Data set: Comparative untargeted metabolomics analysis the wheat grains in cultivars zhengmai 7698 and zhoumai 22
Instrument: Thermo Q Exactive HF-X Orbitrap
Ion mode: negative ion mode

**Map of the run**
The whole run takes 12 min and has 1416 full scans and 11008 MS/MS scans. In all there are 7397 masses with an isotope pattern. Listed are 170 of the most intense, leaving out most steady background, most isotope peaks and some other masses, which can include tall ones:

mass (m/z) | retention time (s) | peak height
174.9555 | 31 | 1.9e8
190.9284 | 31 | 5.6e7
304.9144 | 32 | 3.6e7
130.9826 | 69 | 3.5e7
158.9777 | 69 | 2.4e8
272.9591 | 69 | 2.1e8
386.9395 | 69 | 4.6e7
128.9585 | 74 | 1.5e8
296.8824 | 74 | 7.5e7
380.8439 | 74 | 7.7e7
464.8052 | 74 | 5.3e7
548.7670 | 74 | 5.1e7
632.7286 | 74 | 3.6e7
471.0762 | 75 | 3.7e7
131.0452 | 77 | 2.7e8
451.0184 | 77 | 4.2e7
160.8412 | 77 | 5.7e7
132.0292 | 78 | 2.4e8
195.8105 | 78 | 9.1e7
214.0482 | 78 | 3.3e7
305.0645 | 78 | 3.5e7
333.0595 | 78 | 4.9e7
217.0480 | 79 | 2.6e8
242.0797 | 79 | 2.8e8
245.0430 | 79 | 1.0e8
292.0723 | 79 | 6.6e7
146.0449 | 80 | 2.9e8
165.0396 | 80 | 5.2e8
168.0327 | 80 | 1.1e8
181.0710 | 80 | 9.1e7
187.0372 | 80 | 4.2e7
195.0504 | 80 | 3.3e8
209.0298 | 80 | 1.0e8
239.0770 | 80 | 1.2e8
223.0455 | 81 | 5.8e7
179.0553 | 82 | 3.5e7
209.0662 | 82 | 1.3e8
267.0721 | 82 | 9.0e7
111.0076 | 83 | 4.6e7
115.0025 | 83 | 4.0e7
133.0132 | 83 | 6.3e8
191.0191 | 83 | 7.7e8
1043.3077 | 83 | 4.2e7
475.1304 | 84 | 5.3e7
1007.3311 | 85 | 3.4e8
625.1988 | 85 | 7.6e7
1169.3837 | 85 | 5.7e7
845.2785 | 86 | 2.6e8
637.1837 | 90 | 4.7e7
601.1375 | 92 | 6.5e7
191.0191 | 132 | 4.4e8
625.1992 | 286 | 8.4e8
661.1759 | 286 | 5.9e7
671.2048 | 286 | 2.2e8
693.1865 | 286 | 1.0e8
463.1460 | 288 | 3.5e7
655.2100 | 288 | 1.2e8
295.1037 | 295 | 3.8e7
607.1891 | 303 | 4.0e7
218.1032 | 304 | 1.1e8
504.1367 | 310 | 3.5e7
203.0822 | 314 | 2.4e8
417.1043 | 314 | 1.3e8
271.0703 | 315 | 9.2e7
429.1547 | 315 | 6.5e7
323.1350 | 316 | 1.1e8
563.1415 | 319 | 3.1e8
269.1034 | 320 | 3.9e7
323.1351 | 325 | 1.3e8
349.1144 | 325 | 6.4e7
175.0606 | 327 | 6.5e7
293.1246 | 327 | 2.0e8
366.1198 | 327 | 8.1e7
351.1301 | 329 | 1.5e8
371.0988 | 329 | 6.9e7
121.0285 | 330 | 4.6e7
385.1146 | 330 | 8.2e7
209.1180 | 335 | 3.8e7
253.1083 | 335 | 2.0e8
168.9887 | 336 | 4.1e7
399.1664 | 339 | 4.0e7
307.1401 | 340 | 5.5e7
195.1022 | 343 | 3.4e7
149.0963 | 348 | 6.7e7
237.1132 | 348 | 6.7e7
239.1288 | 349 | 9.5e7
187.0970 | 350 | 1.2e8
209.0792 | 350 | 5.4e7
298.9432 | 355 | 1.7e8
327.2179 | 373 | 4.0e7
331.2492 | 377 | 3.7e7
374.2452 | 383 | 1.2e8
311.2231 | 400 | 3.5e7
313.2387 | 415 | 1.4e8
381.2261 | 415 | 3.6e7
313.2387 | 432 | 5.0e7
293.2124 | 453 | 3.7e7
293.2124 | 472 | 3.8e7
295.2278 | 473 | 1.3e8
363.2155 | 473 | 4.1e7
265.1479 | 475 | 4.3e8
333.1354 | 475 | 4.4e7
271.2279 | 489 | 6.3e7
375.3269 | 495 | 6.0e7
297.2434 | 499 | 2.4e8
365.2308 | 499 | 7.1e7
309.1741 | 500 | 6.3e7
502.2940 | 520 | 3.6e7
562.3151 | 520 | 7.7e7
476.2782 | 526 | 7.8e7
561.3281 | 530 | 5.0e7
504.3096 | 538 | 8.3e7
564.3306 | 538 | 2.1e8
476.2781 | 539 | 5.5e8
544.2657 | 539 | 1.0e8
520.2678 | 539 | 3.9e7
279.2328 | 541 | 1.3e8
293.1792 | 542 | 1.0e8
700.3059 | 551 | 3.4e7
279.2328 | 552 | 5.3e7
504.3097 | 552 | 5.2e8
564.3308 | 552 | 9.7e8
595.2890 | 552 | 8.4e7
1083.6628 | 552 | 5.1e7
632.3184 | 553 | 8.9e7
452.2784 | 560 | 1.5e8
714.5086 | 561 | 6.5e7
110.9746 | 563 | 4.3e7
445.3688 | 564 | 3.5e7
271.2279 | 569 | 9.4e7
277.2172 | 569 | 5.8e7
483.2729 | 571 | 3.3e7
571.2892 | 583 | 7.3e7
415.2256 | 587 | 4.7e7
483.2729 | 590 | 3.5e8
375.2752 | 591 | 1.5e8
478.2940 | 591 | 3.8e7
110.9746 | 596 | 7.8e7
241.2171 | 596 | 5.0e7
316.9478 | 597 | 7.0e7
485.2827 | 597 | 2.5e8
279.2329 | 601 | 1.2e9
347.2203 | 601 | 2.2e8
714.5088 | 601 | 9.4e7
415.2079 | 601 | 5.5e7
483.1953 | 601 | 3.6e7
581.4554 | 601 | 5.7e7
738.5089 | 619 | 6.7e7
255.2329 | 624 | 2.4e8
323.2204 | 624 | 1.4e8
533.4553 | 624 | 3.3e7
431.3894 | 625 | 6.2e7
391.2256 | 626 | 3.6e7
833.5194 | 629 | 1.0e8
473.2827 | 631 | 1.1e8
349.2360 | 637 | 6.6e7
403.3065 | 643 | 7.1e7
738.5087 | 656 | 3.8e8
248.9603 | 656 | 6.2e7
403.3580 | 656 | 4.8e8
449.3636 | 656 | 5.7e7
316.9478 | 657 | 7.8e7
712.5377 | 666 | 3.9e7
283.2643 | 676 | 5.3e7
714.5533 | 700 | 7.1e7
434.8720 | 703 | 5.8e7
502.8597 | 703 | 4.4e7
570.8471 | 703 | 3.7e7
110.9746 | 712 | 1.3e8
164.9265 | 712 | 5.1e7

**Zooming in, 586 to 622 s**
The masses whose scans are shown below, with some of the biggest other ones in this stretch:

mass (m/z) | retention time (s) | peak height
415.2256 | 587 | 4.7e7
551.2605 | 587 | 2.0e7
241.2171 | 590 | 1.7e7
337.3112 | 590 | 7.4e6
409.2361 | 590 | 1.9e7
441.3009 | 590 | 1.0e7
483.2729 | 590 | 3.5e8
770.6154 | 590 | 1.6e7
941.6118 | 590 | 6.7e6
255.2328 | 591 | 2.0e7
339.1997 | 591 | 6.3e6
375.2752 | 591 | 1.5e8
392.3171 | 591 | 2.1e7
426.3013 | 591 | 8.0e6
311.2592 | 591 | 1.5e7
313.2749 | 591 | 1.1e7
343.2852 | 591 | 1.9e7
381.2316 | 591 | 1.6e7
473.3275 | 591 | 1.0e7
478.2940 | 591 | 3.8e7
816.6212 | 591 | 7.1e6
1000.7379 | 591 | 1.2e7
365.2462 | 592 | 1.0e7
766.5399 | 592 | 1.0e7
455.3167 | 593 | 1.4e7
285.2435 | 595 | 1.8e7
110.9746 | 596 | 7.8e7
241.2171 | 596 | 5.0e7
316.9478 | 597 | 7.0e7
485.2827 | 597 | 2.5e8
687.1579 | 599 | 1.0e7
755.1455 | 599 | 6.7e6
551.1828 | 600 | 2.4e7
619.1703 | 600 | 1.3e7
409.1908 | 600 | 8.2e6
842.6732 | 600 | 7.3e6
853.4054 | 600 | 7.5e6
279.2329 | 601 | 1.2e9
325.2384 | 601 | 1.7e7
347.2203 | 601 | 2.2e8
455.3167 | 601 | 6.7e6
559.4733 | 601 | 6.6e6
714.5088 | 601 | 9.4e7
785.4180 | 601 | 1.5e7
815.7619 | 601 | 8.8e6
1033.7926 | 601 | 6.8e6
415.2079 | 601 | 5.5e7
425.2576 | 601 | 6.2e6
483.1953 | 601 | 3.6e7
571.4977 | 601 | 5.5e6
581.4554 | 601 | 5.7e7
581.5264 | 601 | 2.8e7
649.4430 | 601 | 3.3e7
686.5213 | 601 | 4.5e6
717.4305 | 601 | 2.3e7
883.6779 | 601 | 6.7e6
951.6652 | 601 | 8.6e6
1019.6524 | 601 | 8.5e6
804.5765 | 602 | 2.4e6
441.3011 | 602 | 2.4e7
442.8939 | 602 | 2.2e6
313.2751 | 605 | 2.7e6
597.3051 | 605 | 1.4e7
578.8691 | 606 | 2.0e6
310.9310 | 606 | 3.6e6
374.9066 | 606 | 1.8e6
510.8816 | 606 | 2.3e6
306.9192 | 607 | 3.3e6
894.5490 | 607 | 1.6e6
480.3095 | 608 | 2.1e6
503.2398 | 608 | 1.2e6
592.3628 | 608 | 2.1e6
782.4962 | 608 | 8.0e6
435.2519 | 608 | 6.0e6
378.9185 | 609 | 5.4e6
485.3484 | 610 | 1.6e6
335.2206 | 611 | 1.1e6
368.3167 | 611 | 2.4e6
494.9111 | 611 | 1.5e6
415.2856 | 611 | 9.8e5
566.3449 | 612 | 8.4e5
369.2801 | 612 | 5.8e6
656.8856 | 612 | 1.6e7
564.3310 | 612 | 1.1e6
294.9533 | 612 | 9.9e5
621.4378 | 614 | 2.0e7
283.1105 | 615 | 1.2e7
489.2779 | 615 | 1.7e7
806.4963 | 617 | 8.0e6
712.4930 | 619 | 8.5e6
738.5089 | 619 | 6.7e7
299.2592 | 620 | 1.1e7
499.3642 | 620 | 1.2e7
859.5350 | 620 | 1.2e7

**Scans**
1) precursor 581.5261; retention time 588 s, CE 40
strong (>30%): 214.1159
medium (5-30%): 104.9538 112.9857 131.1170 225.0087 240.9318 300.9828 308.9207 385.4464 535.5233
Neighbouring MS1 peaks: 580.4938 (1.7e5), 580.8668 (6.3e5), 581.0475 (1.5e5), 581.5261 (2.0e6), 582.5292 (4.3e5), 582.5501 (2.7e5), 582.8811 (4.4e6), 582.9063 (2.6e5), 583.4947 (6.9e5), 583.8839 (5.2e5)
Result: Likely inorganic or metal-containing ion.

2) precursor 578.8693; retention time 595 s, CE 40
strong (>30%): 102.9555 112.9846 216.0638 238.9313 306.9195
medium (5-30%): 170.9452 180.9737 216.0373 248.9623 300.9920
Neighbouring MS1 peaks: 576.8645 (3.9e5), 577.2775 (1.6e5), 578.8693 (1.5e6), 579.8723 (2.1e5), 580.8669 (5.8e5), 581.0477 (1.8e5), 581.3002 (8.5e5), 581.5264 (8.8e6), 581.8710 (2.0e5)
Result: Likely inorganic or metal-containing ion.

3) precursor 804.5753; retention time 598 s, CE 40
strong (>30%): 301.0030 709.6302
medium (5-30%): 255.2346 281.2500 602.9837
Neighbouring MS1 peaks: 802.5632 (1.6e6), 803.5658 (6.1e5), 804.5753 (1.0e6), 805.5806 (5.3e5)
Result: Ion formula C43H83NO10P-; adduct and structure open.

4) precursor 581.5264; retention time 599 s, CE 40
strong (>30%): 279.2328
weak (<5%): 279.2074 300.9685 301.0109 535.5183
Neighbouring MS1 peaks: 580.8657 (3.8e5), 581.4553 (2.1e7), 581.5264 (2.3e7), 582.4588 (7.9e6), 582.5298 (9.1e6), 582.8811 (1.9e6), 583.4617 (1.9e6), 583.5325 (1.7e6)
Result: Best ion formula, uncertain: C35H69N2O4-. This ion alone may not settle the call.

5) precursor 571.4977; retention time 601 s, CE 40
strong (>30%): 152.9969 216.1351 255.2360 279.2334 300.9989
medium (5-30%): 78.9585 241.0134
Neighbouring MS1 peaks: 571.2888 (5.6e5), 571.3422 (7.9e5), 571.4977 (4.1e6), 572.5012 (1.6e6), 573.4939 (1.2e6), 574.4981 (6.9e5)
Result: Ion formula C34H68ClN2O2-; adduct and structure open. This ion alone may not settle the call. Much of the strong signal is not assigned to this ion.

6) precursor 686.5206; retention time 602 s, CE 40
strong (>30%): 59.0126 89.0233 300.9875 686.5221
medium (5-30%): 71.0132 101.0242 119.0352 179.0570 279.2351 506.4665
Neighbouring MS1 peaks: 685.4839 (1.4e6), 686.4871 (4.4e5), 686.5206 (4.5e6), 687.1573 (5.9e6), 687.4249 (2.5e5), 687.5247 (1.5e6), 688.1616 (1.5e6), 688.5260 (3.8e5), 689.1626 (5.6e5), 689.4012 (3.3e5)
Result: Tentatively the lipid HexCer 32:1;O3 (C38H73NO9, [M-H]-). This scan alone may not settle the call. The spectrum may be mixed.
Peaks:
59.0126 C2H3O2-
71.0132 C3H3O2-
89.0233 C3H5O3-
101.0242 C4H5O3-
179.0570 C9H9NO3-•
686.5221 C38H72NO9- (precursor)

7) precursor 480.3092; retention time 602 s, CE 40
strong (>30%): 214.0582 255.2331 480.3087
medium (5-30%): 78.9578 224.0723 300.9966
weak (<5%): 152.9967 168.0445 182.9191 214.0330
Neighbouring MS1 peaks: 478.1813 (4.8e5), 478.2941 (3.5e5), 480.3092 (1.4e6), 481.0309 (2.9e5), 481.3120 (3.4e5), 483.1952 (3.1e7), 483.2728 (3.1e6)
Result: Best ion formula, uncertain: C23H47NO7P-.

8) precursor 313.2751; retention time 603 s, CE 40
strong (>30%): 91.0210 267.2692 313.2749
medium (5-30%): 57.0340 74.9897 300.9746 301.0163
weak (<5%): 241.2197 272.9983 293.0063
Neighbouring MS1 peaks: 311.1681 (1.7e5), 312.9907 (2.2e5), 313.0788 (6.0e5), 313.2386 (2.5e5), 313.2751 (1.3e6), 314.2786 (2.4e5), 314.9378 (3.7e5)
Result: No formula scored well. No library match.

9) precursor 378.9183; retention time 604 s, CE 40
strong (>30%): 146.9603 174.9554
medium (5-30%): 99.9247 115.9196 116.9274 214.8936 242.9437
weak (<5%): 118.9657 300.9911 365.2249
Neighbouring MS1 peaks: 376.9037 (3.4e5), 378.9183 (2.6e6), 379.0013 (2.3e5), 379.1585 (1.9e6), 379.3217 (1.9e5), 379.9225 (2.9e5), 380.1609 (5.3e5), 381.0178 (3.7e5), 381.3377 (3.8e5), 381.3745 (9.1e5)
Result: Likely inorganic or metal-containing ion.

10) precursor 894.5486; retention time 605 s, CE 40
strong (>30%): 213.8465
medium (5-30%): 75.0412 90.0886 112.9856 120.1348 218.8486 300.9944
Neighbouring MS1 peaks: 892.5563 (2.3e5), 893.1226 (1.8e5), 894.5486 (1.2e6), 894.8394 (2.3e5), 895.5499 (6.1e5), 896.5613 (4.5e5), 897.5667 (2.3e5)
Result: Best ion formula, uncertain: C48H81NO12P-. This scan alone may not settle the call. Much of the strong signal is not assigned to this ion.

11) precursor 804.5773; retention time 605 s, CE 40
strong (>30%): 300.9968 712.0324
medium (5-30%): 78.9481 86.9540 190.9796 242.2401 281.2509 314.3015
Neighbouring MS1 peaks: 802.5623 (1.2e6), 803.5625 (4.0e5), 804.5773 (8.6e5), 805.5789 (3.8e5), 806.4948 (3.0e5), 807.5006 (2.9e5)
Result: Best ion formula, uncertain: C43H83NO10P-.

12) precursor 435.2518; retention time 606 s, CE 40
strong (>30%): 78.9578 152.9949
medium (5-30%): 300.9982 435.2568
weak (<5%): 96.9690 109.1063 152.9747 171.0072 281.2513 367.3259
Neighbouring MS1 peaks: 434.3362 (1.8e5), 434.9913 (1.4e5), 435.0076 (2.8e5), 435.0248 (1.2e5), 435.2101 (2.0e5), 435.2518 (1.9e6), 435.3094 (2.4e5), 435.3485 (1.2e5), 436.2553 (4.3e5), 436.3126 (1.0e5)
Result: LPA 18:1, C21H41O7P, [M-H]- (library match). Class: lysophosphatidic acid.
Peaks:
78.9578 O3P-
96.9690 H2O4P-
152.9949 C3H6O5P-

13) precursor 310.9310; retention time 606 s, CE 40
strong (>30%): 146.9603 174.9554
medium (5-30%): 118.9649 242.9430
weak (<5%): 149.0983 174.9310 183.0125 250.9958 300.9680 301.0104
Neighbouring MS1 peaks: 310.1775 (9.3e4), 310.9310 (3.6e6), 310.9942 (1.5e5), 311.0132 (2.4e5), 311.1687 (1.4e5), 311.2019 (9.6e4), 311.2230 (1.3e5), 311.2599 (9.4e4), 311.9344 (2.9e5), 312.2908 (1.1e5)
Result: Likely inorganic or metal-containing ion.

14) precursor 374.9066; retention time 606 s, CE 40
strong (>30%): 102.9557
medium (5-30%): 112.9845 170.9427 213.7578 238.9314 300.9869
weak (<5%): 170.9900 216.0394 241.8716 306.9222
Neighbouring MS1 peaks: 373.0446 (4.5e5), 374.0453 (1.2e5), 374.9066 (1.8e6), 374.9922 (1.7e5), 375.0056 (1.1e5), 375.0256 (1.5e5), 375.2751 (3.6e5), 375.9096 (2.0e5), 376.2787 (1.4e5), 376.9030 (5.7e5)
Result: Likely salt cluster ion: C5H5O10ClNa5-. This scan alone may not settle the call.

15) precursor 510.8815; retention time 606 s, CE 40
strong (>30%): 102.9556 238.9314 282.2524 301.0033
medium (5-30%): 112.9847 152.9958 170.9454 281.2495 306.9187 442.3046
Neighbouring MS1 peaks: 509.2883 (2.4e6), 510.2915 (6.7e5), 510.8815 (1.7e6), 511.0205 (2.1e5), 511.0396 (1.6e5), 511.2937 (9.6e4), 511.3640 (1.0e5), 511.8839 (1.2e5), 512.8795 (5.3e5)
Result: Likely inorganic or metal-containing ion.

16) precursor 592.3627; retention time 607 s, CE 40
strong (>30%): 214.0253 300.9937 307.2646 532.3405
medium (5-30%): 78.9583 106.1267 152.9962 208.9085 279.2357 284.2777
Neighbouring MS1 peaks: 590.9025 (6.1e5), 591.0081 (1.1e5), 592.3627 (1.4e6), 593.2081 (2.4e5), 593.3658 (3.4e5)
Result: Ion formula C29H55NO9P-; adduct and structure open. This scan alone may not settle the call.

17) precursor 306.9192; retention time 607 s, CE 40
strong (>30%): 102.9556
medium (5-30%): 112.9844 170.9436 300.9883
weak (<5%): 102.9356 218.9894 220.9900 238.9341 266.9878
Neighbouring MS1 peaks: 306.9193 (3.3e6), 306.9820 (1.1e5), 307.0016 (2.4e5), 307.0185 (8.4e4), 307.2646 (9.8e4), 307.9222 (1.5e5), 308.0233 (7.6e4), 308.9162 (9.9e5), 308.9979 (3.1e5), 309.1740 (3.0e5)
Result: Likely inorganic or metal-containing ion.

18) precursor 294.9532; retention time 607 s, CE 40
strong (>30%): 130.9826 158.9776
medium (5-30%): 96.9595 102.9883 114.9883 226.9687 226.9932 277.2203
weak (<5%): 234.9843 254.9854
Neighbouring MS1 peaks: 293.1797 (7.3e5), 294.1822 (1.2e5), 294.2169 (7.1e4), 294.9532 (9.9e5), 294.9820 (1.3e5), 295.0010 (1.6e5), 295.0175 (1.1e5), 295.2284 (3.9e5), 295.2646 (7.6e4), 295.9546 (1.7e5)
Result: Likely inorganic or metal-containing ion.

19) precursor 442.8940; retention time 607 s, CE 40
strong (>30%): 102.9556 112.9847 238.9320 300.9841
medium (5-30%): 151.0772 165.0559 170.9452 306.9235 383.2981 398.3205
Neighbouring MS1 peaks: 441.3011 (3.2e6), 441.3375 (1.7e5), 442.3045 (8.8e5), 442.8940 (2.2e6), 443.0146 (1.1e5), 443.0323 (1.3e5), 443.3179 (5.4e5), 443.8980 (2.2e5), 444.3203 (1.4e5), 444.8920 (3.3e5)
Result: Likely inorganic or metal-containing ion.

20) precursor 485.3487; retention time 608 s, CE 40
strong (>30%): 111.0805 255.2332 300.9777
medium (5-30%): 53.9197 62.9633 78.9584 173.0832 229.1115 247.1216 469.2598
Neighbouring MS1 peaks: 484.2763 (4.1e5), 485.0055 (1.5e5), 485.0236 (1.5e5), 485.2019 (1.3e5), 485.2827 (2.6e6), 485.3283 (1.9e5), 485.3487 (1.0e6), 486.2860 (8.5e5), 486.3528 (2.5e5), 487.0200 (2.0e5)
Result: No formula scored well. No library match. The spectrum may be mixed.

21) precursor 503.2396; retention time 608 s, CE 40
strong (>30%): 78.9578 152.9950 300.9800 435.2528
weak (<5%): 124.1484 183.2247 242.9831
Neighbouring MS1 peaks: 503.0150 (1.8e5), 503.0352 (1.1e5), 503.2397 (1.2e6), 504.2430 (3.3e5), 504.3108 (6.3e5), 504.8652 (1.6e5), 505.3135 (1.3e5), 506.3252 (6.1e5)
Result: Comes out with scan 12, and the two masses fit one molecule, C21H41O7P, as [M-H]- there and [M-H+HCOONa]- here. Tentatively the lipid LPA 18:1 (C21H41O7P, [M-H+HCOONa]-). This ion alone may not settle the call.
Peaks:
78.9578 O3P-

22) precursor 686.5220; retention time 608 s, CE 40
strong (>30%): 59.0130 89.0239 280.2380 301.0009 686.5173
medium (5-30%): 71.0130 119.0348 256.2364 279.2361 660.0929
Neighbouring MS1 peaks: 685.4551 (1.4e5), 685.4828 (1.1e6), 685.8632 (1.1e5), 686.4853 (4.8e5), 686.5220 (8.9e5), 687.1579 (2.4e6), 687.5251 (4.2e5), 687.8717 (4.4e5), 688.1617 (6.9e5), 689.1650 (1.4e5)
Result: Best ion formula, uncertain: C38H72NO9-. The spectrum may be mixed.

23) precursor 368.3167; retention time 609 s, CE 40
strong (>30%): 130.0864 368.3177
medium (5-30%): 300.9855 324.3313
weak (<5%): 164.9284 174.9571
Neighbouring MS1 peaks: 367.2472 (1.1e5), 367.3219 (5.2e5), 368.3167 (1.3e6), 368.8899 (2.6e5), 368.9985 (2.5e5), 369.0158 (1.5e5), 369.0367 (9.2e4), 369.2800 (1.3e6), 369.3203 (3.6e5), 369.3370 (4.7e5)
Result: Candidate ion formulas, none certain: C22H42NO3- 0.58. If right, neutral C22H43NO3, [M-H]-. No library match.

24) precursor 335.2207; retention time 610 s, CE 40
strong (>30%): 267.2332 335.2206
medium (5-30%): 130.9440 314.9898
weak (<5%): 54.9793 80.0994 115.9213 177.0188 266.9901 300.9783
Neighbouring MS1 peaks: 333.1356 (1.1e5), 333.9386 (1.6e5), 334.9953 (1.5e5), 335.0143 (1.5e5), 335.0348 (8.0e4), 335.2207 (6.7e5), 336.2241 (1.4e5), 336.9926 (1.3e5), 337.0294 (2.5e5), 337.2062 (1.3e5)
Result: Best ion formula, uncertain: C20H31O4-.

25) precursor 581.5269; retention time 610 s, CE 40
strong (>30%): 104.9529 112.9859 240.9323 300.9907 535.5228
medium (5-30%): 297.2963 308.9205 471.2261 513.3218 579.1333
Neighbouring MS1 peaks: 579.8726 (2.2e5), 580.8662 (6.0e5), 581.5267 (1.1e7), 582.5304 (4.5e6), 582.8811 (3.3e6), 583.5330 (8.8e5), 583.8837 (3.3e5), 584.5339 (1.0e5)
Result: Likely inorganic or metal-containing ion. This scan alone may not settle the call.

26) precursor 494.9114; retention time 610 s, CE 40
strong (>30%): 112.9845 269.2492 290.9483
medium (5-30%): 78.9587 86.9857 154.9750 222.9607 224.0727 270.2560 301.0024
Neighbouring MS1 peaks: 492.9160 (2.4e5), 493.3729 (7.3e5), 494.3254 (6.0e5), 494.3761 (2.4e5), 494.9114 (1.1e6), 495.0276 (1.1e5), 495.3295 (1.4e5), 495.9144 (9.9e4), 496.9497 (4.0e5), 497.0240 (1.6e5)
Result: Likely inorganic or metal-containing ion. The spectrum may be mixed.

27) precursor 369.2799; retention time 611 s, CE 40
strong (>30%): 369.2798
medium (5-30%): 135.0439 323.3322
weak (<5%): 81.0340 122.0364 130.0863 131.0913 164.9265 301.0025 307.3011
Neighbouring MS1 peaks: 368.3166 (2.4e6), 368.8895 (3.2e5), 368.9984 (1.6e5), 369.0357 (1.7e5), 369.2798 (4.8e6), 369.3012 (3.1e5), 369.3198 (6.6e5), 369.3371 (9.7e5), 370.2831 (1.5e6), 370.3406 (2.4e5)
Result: No formula scored well. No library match.

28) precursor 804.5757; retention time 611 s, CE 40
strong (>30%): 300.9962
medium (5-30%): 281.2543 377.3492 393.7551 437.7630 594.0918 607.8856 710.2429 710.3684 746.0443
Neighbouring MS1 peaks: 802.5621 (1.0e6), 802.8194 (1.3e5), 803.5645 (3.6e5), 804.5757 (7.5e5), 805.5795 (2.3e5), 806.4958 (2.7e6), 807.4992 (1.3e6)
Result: Ion formula C43H83NO10P-; adduct and structure open. Much of the strong signal is not assigned to this ion.

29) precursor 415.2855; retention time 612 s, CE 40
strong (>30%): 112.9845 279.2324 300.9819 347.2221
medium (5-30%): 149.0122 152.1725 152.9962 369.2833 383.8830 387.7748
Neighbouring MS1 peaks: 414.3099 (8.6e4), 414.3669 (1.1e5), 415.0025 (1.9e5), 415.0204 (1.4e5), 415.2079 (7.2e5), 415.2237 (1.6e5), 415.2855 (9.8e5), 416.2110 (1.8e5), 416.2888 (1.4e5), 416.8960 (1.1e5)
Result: Ion formula C26H39O4-; adduct and structure open. This ion alone may not settle the call. The spectrum may be mixed.

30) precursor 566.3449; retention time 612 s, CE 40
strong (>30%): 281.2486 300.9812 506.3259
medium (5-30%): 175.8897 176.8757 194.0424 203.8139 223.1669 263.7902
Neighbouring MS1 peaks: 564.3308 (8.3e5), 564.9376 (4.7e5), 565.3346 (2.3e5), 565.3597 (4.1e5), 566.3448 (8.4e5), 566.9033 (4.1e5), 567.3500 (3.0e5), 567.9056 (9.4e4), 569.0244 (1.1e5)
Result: Best ion formula, uncertain: C27H53NO9P-. This scan alone may not settle the call.

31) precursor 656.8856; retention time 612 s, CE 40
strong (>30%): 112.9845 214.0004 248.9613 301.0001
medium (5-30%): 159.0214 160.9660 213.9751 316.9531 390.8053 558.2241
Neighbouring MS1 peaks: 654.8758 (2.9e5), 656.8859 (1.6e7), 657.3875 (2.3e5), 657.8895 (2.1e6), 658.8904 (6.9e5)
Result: Likely inorganic or metal-containing ion. This scan alone may not settle the call.

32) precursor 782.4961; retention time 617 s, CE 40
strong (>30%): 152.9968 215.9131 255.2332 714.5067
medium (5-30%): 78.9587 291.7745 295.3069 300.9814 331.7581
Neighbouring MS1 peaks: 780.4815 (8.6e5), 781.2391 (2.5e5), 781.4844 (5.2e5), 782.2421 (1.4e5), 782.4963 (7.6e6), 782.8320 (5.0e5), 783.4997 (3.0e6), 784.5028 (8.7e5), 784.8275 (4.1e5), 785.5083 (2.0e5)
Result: Best ion formula, uncertain: C40H74NNaO10P-. This ion alone may not settle the call.

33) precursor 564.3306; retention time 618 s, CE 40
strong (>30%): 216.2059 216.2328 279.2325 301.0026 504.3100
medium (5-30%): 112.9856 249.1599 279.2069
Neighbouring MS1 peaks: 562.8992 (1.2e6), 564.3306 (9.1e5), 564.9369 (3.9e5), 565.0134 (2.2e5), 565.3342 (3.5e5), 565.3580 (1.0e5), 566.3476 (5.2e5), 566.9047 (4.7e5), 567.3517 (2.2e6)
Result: Best ion formula, uncertain: C27H51NO9P-.

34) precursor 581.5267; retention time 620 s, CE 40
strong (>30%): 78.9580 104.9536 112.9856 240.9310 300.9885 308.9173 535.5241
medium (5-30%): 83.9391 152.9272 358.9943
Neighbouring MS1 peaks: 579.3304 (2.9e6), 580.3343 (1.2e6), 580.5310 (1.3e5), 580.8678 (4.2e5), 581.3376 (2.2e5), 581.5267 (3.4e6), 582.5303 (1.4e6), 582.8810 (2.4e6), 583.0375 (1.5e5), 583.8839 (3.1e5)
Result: Best ion formula, uncertain: C35H69N2O4-. This ion alone may not settle the call. Much of the strong signal is not assigned to this ion.

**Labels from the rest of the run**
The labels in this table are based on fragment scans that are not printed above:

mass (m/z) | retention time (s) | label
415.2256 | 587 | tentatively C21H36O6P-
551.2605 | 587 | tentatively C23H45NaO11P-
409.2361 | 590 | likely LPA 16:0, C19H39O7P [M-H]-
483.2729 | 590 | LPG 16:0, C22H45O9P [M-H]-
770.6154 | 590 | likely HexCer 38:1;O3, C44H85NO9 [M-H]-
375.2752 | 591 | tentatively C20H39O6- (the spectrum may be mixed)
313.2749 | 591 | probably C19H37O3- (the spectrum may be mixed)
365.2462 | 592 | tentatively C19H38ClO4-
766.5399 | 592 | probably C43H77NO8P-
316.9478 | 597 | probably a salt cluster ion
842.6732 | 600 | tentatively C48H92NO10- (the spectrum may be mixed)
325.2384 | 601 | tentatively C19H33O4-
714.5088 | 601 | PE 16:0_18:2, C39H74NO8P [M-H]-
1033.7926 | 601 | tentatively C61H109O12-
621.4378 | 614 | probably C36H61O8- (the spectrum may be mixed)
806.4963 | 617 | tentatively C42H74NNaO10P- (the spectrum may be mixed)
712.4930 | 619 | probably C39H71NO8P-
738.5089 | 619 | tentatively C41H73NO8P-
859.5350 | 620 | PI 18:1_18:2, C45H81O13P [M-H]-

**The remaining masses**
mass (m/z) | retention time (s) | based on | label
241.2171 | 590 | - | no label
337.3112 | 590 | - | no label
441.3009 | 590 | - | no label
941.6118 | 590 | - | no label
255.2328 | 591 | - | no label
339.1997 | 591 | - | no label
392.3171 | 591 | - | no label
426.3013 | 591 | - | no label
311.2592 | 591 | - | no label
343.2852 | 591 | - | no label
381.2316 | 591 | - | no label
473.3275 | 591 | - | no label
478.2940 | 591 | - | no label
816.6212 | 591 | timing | probably [M+HCOO]- of the molecule that gives 770.6154 (likely HexCer 38:1;O3)
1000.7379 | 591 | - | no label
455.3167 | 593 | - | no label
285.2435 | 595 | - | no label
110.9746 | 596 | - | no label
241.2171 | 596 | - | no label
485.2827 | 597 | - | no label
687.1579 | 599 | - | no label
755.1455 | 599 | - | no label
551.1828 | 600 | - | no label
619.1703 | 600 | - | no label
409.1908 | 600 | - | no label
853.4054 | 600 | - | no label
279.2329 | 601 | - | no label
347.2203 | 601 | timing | probably [M-H+HCOONa]- of the molecule that gives 325.2384 (tentatively C18H32O2)
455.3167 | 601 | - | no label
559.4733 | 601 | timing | probably [2M-H]- of the molecule that gives 325.2384 (tentatively C18H32O2)
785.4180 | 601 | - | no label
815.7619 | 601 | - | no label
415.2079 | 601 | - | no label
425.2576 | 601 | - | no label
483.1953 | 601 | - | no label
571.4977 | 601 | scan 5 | probably C34H68ClN2O2- (the spectrum may be mixed)
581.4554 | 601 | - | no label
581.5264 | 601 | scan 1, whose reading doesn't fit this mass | no label
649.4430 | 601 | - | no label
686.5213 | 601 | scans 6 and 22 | tentatively HexCer 32:1;O3, C38H73NO9 [M-H]- (the spectrum may be mixed)
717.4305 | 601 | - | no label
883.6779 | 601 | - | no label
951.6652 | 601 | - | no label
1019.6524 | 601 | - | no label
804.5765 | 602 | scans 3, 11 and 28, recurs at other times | probably C43H83NO10P- (perhaps background, or a peak's tail)
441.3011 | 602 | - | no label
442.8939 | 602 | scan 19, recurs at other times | probably an inorganic or metal-containing ion (perhaps background, or a peak's tail)
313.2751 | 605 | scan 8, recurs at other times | no label (perhaps background, or a peak's tail)
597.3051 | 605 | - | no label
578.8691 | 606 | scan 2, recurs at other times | probably an inorganic or metal-containing ion (perhaps background, or a peak's tail)
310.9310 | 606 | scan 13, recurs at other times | probably an inorganic or metal-containing ion (perhaps background, or a peak's tail)
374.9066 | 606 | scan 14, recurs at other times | probably a salt cluster ion (perhaps background, or a peak's tail)
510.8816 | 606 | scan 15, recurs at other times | probably an inorganic or metal-containing ion (perhaps background, or a peak's tail)
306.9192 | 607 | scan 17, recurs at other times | probably an inorganic or metal-containing ion (perhaps background, or a peak's tail)
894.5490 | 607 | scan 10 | tentatively C48H81NO12P- (the spectrum may be mixed)
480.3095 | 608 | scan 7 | tentatively C23H47NO7P-
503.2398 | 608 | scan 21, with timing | probably [M-H+HCOONa]- of the molecule that gives 435.2519 (putatively LPA 18:1)
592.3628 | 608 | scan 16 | probably C29H55NO9P-
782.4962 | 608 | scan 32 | tentatively C40H74NNaO10P-
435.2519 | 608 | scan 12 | putatively LPA 18:1, C21H41O7P [M-H]-
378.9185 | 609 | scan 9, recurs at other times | probably an inorganic or metal-containing ion (perhaps background, or a peak's tail)
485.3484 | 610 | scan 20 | no label
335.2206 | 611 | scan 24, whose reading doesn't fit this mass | no label
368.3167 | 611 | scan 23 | no label
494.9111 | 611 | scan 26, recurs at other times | probably an inorganic or metal-containing ion (perhaps background, or a peak's tail)
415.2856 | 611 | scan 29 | probably C26H39O4- (the spectrum may be mixed)
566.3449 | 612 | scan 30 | tentatively C27H53NO9P-
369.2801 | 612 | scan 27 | no label
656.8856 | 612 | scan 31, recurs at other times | probably an inorganic or metal-containing ion (perhaps background, or a peak's tail)
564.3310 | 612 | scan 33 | tentatively C27H51NO9P-
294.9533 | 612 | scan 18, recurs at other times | probably an inorganic or metal-containing ion (perhaps background, or a peak's tail)
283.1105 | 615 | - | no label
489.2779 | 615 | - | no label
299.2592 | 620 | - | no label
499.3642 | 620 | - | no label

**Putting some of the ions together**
- At 590 s, 2 masses probably come from one molecule, likely HexCer 38:1;O3 (C44H85NO9): 770.6154 [M-H]- and 816.6212 [M+HCOO]-.
- At 601 s, 3 masses probably come from one molecule, C18H32O2: 325.2384 [M+HCOO]-, 347.2203 [M-H+HCOONa]- and 559.4733 [2M-H]-.
- At 608 s, 2 masses probably come from one molecule, putatively LPA 18:1 (C21H41O7P): 435.2519 [M-H]- and 503.2398 [M-H+HCOONa]-.